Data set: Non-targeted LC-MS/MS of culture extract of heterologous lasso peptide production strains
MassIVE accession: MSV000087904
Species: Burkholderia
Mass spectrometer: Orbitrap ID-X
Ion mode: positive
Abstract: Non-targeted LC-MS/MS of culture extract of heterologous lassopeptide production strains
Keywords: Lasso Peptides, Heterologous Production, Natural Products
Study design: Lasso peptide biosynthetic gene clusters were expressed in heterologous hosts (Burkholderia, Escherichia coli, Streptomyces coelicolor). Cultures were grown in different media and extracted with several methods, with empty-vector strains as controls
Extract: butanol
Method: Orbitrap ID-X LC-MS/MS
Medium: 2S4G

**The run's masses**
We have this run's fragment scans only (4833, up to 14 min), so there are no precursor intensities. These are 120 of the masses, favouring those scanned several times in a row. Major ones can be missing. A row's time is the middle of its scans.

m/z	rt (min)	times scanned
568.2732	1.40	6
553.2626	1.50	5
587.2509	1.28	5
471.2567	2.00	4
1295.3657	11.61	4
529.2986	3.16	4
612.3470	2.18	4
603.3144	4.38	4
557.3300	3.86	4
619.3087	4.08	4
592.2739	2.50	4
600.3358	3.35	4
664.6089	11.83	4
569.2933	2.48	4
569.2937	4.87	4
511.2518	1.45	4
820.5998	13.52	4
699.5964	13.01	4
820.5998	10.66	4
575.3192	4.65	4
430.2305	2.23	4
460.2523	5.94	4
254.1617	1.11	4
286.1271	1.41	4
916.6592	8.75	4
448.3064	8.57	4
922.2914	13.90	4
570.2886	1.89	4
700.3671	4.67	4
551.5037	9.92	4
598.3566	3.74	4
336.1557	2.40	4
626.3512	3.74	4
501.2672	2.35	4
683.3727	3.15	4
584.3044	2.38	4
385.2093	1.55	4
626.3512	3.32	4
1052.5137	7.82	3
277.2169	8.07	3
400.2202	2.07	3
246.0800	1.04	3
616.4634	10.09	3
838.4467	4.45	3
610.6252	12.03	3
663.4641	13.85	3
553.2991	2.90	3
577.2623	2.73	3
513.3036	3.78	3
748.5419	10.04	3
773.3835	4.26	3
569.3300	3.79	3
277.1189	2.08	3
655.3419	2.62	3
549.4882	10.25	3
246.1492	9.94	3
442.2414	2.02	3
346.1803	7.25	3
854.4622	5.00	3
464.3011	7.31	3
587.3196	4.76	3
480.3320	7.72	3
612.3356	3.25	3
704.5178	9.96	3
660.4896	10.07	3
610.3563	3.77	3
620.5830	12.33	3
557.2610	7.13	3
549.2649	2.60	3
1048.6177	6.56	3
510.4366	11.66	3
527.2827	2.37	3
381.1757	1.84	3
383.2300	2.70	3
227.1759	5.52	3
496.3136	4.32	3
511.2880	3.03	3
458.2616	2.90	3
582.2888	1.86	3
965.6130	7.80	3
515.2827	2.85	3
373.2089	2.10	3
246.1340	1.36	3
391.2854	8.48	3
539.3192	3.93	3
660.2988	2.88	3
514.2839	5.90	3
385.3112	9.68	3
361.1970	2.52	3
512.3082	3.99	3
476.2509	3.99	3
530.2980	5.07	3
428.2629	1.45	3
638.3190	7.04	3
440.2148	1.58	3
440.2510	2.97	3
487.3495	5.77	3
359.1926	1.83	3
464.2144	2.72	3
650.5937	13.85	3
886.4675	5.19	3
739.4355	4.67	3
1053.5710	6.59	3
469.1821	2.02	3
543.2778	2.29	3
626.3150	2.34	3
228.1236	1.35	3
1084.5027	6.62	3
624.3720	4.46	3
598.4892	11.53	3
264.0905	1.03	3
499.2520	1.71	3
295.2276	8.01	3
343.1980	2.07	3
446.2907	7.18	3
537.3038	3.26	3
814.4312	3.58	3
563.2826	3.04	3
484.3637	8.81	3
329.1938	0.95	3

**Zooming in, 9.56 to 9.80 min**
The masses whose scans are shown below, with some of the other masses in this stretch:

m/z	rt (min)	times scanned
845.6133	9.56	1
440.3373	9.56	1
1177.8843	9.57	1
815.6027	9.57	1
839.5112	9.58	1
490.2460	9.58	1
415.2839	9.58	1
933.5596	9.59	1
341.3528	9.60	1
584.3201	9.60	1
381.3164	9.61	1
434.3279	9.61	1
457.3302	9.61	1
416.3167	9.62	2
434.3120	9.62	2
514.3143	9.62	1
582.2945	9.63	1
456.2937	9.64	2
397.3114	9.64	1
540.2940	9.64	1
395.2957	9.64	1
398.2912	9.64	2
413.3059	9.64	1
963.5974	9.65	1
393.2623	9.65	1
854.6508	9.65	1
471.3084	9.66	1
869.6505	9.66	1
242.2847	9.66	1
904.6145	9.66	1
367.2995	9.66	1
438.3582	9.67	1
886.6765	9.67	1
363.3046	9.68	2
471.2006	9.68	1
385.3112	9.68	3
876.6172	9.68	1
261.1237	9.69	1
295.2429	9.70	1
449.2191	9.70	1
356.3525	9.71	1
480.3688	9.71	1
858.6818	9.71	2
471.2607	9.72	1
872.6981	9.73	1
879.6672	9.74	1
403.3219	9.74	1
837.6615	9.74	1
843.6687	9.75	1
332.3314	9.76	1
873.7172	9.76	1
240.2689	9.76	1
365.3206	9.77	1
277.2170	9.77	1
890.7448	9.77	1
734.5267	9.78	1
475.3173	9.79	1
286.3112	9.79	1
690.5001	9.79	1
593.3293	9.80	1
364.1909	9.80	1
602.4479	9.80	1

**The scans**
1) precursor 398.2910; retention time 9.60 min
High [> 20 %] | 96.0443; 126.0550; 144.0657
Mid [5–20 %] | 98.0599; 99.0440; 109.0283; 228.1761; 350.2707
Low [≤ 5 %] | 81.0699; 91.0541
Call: Composition C22H40NO5+; not identified further.
Annotated peaks:
  144.0657: C6H10NO3+
  126.0550: C6H8NO2+
  109.0283: C6H5O2+
  99.0440: C5H7O2+
  98.0599: C5H8NO+
  96.0443: C5H6NO+
  91.0541: C7H7+
  81.0699: C6H9+
Possible structures for C22H41NO6 [M+H-H2O]+ (probability):
  CCCCCCCCCCCCCC=CC(=O)NC(C=O)C(O)C(O)C(O)CO 0.11
  not listed 0.89

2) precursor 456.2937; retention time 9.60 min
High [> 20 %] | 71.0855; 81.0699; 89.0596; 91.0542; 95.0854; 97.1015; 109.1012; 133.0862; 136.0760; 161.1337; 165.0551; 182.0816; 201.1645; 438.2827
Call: Likely formula C22H43NO7 ([M+Na]+, ion C22H43NNaO7+). This scan alone may not settle the call.
Annotated peaks:
  438.2827: C22H41NNaO6+ loss of H2O
  201.1645: C15H21+
  182.0816: C9H12NO3+
  165.0551: C9H9O3+
  136.0760: C8H10NO+
  133.0862: C6H13O3+
  109.1012: C8H13+
  97.1015: C7H13+
  95.0854: C7H11+
  91.0542: C7H7+
  89.0596: C4H9O2+
  81.0699: C6H9+
  71.0855: C5H11+

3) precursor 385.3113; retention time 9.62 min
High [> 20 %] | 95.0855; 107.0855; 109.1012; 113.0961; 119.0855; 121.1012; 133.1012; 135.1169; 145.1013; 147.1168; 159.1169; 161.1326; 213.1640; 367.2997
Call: Composition C26H41O2+; not identified further. Likely class: Steroids and steroid derivatives.
Annotated peaks:
  367.2997: C26H39O+ loss of H2O
  213.1640: C16H21+
  161.1326: C12H17+
  159.1169: C12H15+
  147.1168: C11H15+
  145.1013: C11H13+
  135.1169: C10H15+
  133.1012: C10H13+
  121.1012: C9H13+
  119.0855: C9H11+
  113.0961: C7H13O+
  109.1012: C8H13+
  107.0855: C8H11+
  95.0855: C7H11+

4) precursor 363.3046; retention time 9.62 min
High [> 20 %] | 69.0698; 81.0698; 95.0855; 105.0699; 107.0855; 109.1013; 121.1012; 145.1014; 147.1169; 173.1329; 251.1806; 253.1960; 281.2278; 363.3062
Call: Best ion formula, uncertain: C27H39+.
Annotated peaks:
  363.3062: C27H39+ precursor
  253.1960: C19H25+
  173.1329: C13H17+
  147.1169: C11H15+
  145.1014: C11H13+
  121.1012: C9H13+
  109.1013: C8H13+
  107.0855: C8H11+
  105.0699: C8H9+
  95.0855: C7H11+
  81.0698: C6H9+
  69.0698: C5H9+

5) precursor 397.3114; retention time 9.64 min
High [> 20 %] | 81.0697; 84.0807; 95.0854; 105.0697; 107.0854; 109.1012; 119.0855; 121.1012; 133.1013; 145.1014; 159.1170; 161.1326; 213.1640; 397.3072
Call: Low-mass fragments fit 161.1326 C12H17+, 159.1170 C12H15+, 145.1014 C11H13+, 133.1013 C10H13+, 121.1012 C9H13+, 119.0855 C9H11+, 109.1012 C8H13+, 107.0854 C8H11+, 105.0697 C8H9+, 95.0854 C7H11+, 84.0807 C5H10N+, 81.0697 C6H9+. Commonly read as 84.0807 (lysine or pipecolate immonium), though other structures fit.

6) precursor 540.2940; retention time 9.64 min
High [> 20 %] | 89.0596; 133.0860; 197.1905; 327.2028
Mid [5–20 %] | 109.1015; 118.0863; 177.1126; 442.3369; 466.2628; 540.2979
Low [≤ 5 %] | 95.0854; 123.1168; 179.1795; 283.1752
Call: Likely formula C29H43NO7 ([M+Na]+, ion C29H43NNaO7+). Another ion of the same compound would help confirm this.
Annotated peaks:
  540.2979: C29H43NNaO7+ precursor
  283.1752: C12H27O7+
  197.1905: C13H25O+
  179.1795: C13H23+
  123.1168: C9H15+
  118.0863: C5H12NO2+
  109.1015: C8H13+
  95.0854: C7H11+

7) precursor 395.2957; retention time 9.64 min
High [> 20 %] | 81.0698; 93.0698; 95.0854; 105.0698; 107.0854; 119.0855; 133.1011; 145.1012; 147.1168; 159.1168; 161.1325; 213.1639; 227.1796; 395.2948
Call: Composition C27H39O2+; not identified further. Likely class: Steroids and steroid derivatives. May be an in-source fragment.
Annotated peaks:
  395.2948: C27H39O2+ precursor
  227.1796: C17H23+
  213.1639: C16H21+
  161.1325: C12H17+
  159.1168: C12H15+
  147.1168: C11H15+
  145.1012: C11H13+
  133.1011: C10H13+
  119.0855: C9H11+
  107.0854: C8H11+
  105.0698: C8H9+
  95.0854: C7H11+
  93.0698: C7H9+
  81.0698: C6H9+

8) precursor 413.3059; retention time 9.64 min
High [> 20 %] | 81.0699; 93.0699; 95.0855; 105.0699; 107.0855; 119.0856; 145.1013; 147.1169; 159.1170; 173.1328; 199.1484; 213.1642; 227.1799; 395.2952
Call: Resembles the [M+H-2H2O]+ spectrum of a known compound (CC(CCCC(CO)C(=O)O)C1CCC2C3C(O)CC4CC(O)CCC4(C)C3CC(O)C12C, m/z 431.3156); the precursor differs by -H2O. That gives C27H41O3+. The scaffold is a hypothesis.
Annotated peaks:
  395.2952: C27H39O2+ loss of H2O
  227.1799: C17H23+
  213.1642: C16H21+
  199.1484: C15H19+
  173.1328: C13H17+
  159.1170: C12H15+
  147.1169: C11H15+
  145.1013: C11H13+
  119.0856: C9H11+
  107.0855: C8H11+
  105.0699: C8H9+
  95.0855: C7H11+

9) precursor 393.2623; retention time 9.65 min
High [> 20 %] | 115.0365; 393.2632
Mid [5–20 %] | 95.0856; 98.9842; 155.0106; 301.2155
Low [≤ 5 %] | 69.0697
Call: Low-mass fragments fit 95.0856 C7H11+. Candidate ion formulas, none certain: C21H38NaO5+, score 0.13.

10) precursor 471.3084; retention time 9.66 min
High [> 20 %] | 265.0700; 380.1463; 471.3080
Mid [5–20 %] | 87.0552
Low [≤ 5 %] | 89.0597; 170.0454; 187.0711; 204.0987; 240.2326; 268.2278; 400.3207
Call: Composition C27H44NaO5+; not identified further. Another ion of the same compound would help confirm this.

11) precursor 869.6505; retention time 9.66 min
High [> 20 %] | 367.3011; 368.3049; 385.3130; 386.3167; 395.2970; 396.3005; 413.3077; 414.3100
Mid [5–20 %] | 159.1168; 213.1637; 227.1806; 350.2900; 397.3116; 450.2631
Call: Low-mass fragments fit 159.1168 C12H15+.

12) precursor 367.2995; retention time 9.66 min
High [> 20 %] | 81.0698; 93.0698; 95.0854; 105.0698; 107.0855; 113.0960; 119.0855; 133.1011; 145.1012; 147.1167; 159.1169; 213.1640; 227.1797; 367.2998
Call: Precursor ion composition C26H39O+; no structure assigned.
Annotated peaks:
  367.2998: C26H39O+ precursor
  227.1797: C17H23+
  213.1640: C16H21+
  159.1169: C12H15+
  147.1167: C11H15+
  145.1012: C11H13+
  133.1011: C10H13+
  119.0855: C9H11+
  113.0960: C7H13O+
  107.0855: C8H11+
  105.0698: C8H9+
  95.0854: C7H11+
  93.0698: C7H9+
  81.0698: C6H9+

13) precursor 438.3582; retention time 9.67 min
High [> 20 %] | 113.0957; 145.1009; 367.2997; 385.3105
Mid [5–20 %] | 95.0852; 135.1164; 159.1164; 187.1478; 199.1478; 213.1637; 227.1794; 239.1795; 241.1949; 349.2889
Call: Composition C26H48NO4+; not identified further. Likely class: Steroids and steroid derivatives.
Annotated peaks:
  385.3105: C26H41O2+ loss of 2 H2O + NH3
  367.2997: C26H39O+
  349.2889: C26H37+
  239.1795: C18H23+
  227.1794: C17H23+
  213.1637: C16H21+
  199.1478: C15H19+
  187.1478: C14H19+
  159.1164: C12H15+
  145.1009: C11H13+
  135.1164: C10H15+
  113.0957: C7H13O+
  95.0852: C7H11+

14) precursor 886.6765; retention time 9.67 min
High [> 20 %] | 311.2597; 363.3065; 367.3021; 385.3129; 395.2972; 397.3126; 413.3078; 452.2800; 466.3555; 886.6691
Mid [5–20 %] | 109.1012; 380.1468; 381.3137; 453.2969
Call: Low-mass fragments fit 109.1012 C8H13+.

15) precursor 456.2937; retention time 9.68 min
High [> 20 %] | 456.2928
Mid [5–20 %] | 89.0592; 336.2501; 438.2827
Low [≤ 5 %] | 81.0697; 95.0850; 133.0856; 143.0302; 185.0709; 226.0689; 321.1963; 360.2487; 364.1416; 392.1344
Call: Likely formula C22H43NO7 ([M+Na]+, ion C22H43NNaO7+).
Annotated peaks:
  456.2928: C22H43NNaO7+ precursor
  438.2827: C22H41NNaO6+ loss of H2O
  336.2501: C18H35NNaO3+
  226.0689: C8H13NNaO5+
  133.0856: C6H13O3+
  95.0850: C7H11+
  89.0592: C4H9O2+
  81.0697: C6H9+

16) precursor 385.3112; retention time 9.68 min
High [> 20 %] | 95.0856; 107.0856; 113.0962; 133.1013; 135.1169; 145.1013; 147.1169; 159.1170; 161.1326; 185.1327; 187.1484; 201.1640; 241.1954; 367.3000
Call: Composition C26H41O2+; not identified further. Likely class: Steroids and steroid derivatives.
Annotated peaks:
  367.3000: C26H39O+ loss of H2O
  241.1954: C18H25+
  201.1640: C15H21+
  187.1484: C14H19+
  185.1327: C14H17+
  161.1326: C12H17+
  159.1170: C12H15+
  147.1169: C11H15+
  145.1013: C11H13+
  135.1169: C10H15+
  133.1013: C10H13+
  113.0962: C7H13O+
  107.0856: C8H11+
  95.0856: C7H11+

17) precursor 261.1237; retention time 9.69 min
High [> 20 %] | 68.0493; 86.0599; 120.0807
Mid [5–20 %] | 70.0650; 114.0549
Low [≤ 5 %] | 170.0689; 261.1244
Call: Likely formula C14H16N2O3 ([M+H]+, ion C14H17N2O3+). Likely class: Carboxylic acids and derivatives.
Annotated peaks:
  261.1244: C14H17N2O3+ precursor
  120.0807: C8H10N+
  114.0549: C5H8NO2+
  86.0599: C4H8NO+
  70.0650: C4H8N+
  68.0493: C4H6N+

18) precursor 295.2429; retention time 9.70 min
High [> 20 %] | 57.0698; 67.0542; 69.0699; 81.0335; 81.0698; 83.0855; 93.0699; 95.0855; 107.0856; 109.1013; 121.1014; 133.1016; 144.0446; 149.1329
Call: Candidate ion formulas, none certain: C22H31+, score 0.70. Assuming C22H31+: peaks explained: 149.1329 C11H17+, 133.1016 C10H13+, 121.1014 C9H13+, 109.1013 C8H13+, 107.0856 C8H11+, 95.0855 C7H11+, 93.0699 C7H9+, 83.0855 C6H11+, 81.0698 C6H9+, 69.0699 C5H9+, 67.0542 C5H7+, 57.0698 C4H9+.

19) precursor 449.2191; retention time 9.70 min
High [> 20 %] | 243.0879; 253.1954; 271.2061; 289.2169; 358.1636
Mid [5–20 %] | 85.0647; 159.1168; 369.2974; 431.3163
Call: Low-mass fragments fit 159.1168 C12H15+, 85.0647 C5H9O+. Candidate ion formulas, none certain: C25H29N4O4+, score 0.48.

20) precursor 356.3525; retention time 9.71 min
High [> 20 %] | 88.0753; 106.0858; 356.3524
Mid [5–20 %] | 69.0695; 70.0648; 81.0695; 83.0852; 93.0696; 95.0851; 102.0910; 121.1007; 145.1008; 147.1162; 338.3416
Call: Best ion formula, uncertain: C22H46NO2+.
Annotated peaks:
  356.3524: C22H46NO2+ precursor
  338.3416: C22H44NO+ loss of H2O
  147.1162: C11H15+
  121.1007: C9H13+
  95.0851: C7H11+
  93.0696: C7H9+
  83.0852: C6H11+
  81.0695: C6H9+
  69.0695: C5H9+

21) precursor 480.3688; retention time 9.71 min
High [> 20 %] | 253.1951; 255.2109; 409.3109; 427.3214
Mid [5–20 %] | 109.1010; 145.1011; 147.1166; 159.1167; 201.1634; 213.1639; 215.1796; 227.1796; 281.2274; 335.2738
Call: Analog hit: trihydroxycholestanoic acid | CC(CCCC(C)C1CCC2C3C(O)CC4CC(O)CCC4(C)C3CC(O)C12C)C(=O)O | [M+NH4]+ | delta +12.0000 | +C. Likely C28H46O5, observed as [M+NH4]+. The scaffold is a hypothesis.
Annotated peaks:
  427.3214: C28H43O3+ loss of 2 H2O + NH3
  409.3109: C28H41O2+
  255.2109: C19H27+
  253.1951: C19H25+
  227.1796: C17H23+
  215.1796: C16H23+
  213.1639: C16H21+
  201.1634: C15H21+
  159.1167: C12H15+
  147.1166: C11H15+
  145.1011: C11H13+
  109.1010: C8H13+

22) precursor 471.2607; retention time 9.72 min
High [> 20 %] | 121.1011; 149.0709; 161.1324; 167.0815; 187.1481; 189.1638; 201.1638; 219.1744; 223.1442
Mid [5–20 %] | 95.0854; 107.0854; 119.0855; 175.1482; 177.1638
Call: Likely formula C25H34N4O5 ([M+H]+, ion C25H35N4O5+). This scan alone may not settle the call.
Annotated peaks:
  223.1442: C12H19N2O2+
  219.1744: C15H23O+
  201.1638: C15H21+
  189.1638: C14H21+
  187.1481: C14H19+
  177.1638: C13H21+
  175.1482: C13H19+
  167.0815: C8H11N2O2+
  161.1324: C12H17+
  149.0709: C8H9N2O+
  121.1011: C9H13+
  119.0855: C9H11+
  107.0854: C8H11+
  95.0854: C7H11+

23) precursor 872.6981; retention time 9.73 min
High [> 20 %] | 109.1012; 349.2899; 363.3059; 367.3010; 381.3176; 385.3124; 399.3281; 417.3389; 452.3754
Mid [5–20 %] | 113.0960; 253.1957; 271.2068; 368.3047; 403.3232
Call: Low-mass fragments fit 113.0960 C7H13O+, 109.1012 C8H13+.

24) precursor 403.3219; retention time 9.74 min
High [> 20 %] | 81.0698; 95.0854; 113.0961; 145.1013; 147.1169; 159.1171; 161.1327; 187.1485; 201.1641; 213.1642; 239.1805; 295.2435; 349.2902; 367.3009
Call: Composition C26H43O3+; not identified further. Likely class: Steroids and steroid derivatives.
Annotated peaks:
  367.3009: C26H39O+ loss of 2 H2O
  349.2902: C26H37+ loss of 3 H2O
  213.1642: C16H21+
  201.1641: C15H21+
  187.1485: C14H19+
  161.1327: C12H17+
  159.1171: C12H15+
  147.1169: C11H15+
  145.1013: C11H13+
  113.0961: C7H13O+
  95.0854: C7H11+
  81.0698: C6H9+

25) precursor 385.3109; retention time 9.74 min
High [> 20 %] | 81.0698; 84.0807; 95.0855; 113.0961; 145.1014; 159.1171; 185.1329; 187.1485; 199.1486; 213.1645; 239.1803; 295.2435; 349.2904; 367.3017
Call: Losses from the precursor: 2 H2O to 349.2904. Low-mass fragments fit 159.1171 C12H15+, 145.1014 C11H13+, 113.0961 C7H13O+, 95.0855 C7H11+, 84.0807 C5H10N+, 81.0698 C6H9+. Commonly read as 84.0807 (lysine or pipecolate immonium), though other structures fit.

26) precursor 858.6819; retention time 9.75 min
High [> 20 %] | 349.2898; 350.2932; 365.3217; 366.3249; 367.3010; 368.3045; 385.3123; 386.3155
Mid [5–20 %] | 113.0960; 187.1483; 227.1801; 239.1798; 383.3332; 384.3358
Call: Best ion formula, uncertain: C52H92NO8+. Another ion of the same compound would help confirm this.

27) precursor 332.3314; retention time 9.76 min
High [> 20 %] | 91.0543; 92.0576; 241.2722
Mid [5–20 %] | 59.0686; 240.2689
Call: [M]+ of C23H42N; a weak lead is Benzyl-dimethyl-tetradecylammonium, CCCCCCCCCCCCCC[N+](C)(C)Cc1ccccc1 or something close to it. Likely class: Benzene and substituted derivatives.
Annotated peaks:
  240.2689: C16H34N+ loss of C7H8
  91.0543: C7H7+

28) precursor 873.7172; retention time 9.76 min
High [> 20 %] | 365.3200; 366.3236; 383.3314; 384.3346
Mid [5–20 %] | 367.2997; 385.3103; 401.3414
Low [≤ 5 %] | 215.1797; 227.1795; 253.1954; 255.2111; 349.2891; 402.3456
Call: Composition C54H97O8+; not identified further. Likely class: Steroids and steroid derivatives.
Annotated peaks:
  401.3414: C27H45O2+
  385.3103: C26H41O2+
  383.3314: C27H43O+
  367.2997: C26H39O+
  365.3200: C27H41+
  349.2891: C26H37+
  255.2111: C19H27+
  253.1954: C19H25+
  227.1795: C17H23+
  215.1797: C16H23+

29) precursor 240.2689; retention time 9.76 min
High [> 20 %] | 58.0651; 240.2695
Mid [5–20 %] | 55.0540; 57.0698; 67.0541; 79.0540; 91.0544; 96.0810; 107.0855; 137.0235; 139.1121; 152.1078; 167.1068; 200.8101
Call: Composition C16H34N+; not identified further.
Annotated peaks:
  240.2695: C16H34N+ precursor
  67.0541: C5H7+
  58.0651: C3H8N+
  57.0698: C4H9+
  55.0540: C4H7+
Possible structures for C16H33N [M+H]+ (probability):
  2-butyl-5-heptyl-1-methylpyrrolidine, CCCCCCCC1CCC(CCCC)N1C 0.07
  1,2-dimethyl-6-nonylpiperidine, CCCCCCCCCC1CCCC(C)N1C 0.04
  CCCCCCC1CCC(CCCCC)N1C (in silico) 0.03
  not listed 0.86

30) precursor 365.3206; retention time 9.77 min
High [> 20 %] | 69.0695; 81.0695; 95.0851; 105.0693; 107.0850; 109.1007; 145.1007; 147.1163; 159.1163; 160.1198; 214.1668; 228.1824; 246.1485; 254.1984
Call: Best ion formula, uncertain: C27H41+.
Annotated peaks:
  159.1163: C12H15+
  147.1163: C11H15+
  145.1007: C11H13+
  109.1007: C8H13+
  107.0850: C8H11+
  105.0693: C8H9+
  95.0851: C7H11+
  81.0695: C6H9+
  69.0695: C5H9+

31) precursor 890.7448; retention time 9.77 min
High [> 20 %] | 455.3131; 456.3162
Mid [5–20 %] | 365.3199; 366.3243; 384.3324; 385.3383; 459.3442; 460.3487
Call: Composition C54H100NO8+; not identified further. Another ion of the same compound would help confirm this. Much of the strong signal is not assigned to this ion.

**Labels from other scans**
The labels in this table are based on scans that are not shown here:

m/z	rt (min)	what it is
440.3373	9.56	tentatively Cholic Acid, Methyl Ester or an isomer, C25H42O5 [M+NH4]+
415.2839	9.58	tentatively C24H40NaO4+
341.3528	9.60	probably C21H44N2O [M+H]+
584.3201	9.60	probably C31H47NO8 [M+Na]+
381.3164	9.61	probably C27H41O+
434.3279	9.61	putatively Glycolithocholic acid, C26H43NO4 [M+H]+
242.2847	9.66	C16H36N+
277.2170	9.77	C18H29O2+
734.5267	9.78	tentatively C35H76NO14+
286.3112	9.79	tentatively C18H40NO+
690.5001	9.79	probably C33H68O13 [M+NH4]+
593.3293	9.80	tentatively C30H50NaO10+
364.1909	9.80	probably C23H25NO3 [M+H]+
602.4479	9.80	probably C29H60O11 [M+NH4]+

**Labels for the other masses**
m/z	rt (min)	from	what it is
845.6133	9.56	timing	probably [2M+H]+ of the molecule that gives 440.3373 (tentatively Cholic Acid, Methyl Ester or an isomer)
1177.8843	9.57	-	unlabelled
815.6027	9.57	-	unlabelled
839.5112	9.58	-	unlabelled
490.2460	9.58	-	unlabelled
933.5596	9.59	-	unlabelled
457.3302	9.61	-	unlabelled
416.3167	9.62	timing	probably [M+H-H2O]+ of the molecule that gives 434.3279 (putatively Glycolithocholic acid)
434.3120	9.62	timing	probably [M+H]+ of the molecule that gives 456.2937 (C22H43NO7)
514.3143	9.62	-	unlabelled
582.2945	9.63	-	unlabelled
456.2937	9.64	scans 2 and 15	probably C22H43NO7 [M+Na]+
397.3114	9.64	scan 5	unlabelled
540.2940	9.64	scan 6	probably C29H43NO7 [M+Na]+
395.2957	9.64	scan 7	C27H39O2+
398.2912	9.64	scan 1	C22H40NO5+
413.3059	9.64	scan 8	C27H41O3+
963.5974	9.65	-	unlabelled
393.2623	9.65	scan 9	unlabelled
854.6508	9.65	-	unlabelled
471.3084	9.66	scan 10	probably C27H44NaO5+
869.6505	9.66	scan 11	unlabelled
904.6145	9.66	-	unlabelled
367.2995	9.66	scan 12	C26H39O+
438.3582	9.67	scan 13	C26H48NO4+
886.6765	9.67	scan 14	unlabelled
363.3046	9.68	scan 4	tentatively C27H39+
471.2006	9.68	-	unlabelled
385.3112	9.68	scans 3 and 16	C26H41O2+
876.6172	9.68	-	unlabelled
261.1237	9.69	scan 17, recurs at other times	probably C14H16N2O3 [M+H]+ (perhaps background, or a peak's tail)
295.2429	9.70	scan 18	unlabelled
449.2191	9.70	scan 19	unlabelled
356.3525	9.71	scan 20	tentatively C22H46NO2+
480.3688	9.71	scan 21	probably C28H46O5 [M+NH4]+
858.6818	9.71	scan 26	tentatively C52H92NO8+
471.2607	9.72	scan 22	probably C25H34N4O5 [M+H]+
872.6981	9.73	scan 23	unlabelled
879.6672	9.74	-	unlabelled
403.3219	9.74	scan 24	C26H43O3+
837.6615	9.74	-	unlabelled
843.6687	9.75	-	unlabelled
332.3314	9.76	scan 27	tentatively Benzyl-dimethyl-tetradecylammonium or an isomer, C23H42N [M]+, usually a lab contaminant
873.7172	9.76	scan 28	C54H97O8+
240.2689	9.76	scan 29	C16H34N+
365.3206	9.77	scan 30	tentatively C27H41+
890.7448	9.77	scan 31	probably C54H100NO8+ (the spectrum may be mixed)
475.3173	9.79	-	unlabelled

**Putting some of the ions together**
- At 9.56 min, 2 masses probably come from one molecule, tentatively Cholic Acid, Methyl Ester or an isomer (C25H42O5): 440.3373 [M+NH4]+ and 845.6133 [2M+H]+.
- At 9.61 min, 2 masses probably come from one molecule, putatively Glycolithocholic acid (C26H43NO4): 434.3279 [M+H]+ and 416.3167 [M+H-H2O]+.
- At 9.64 min, 2 masses probably come from one molecule, C22H43NO7: 456.2937 [M+Na]+ and 434.3120 [M+H]+.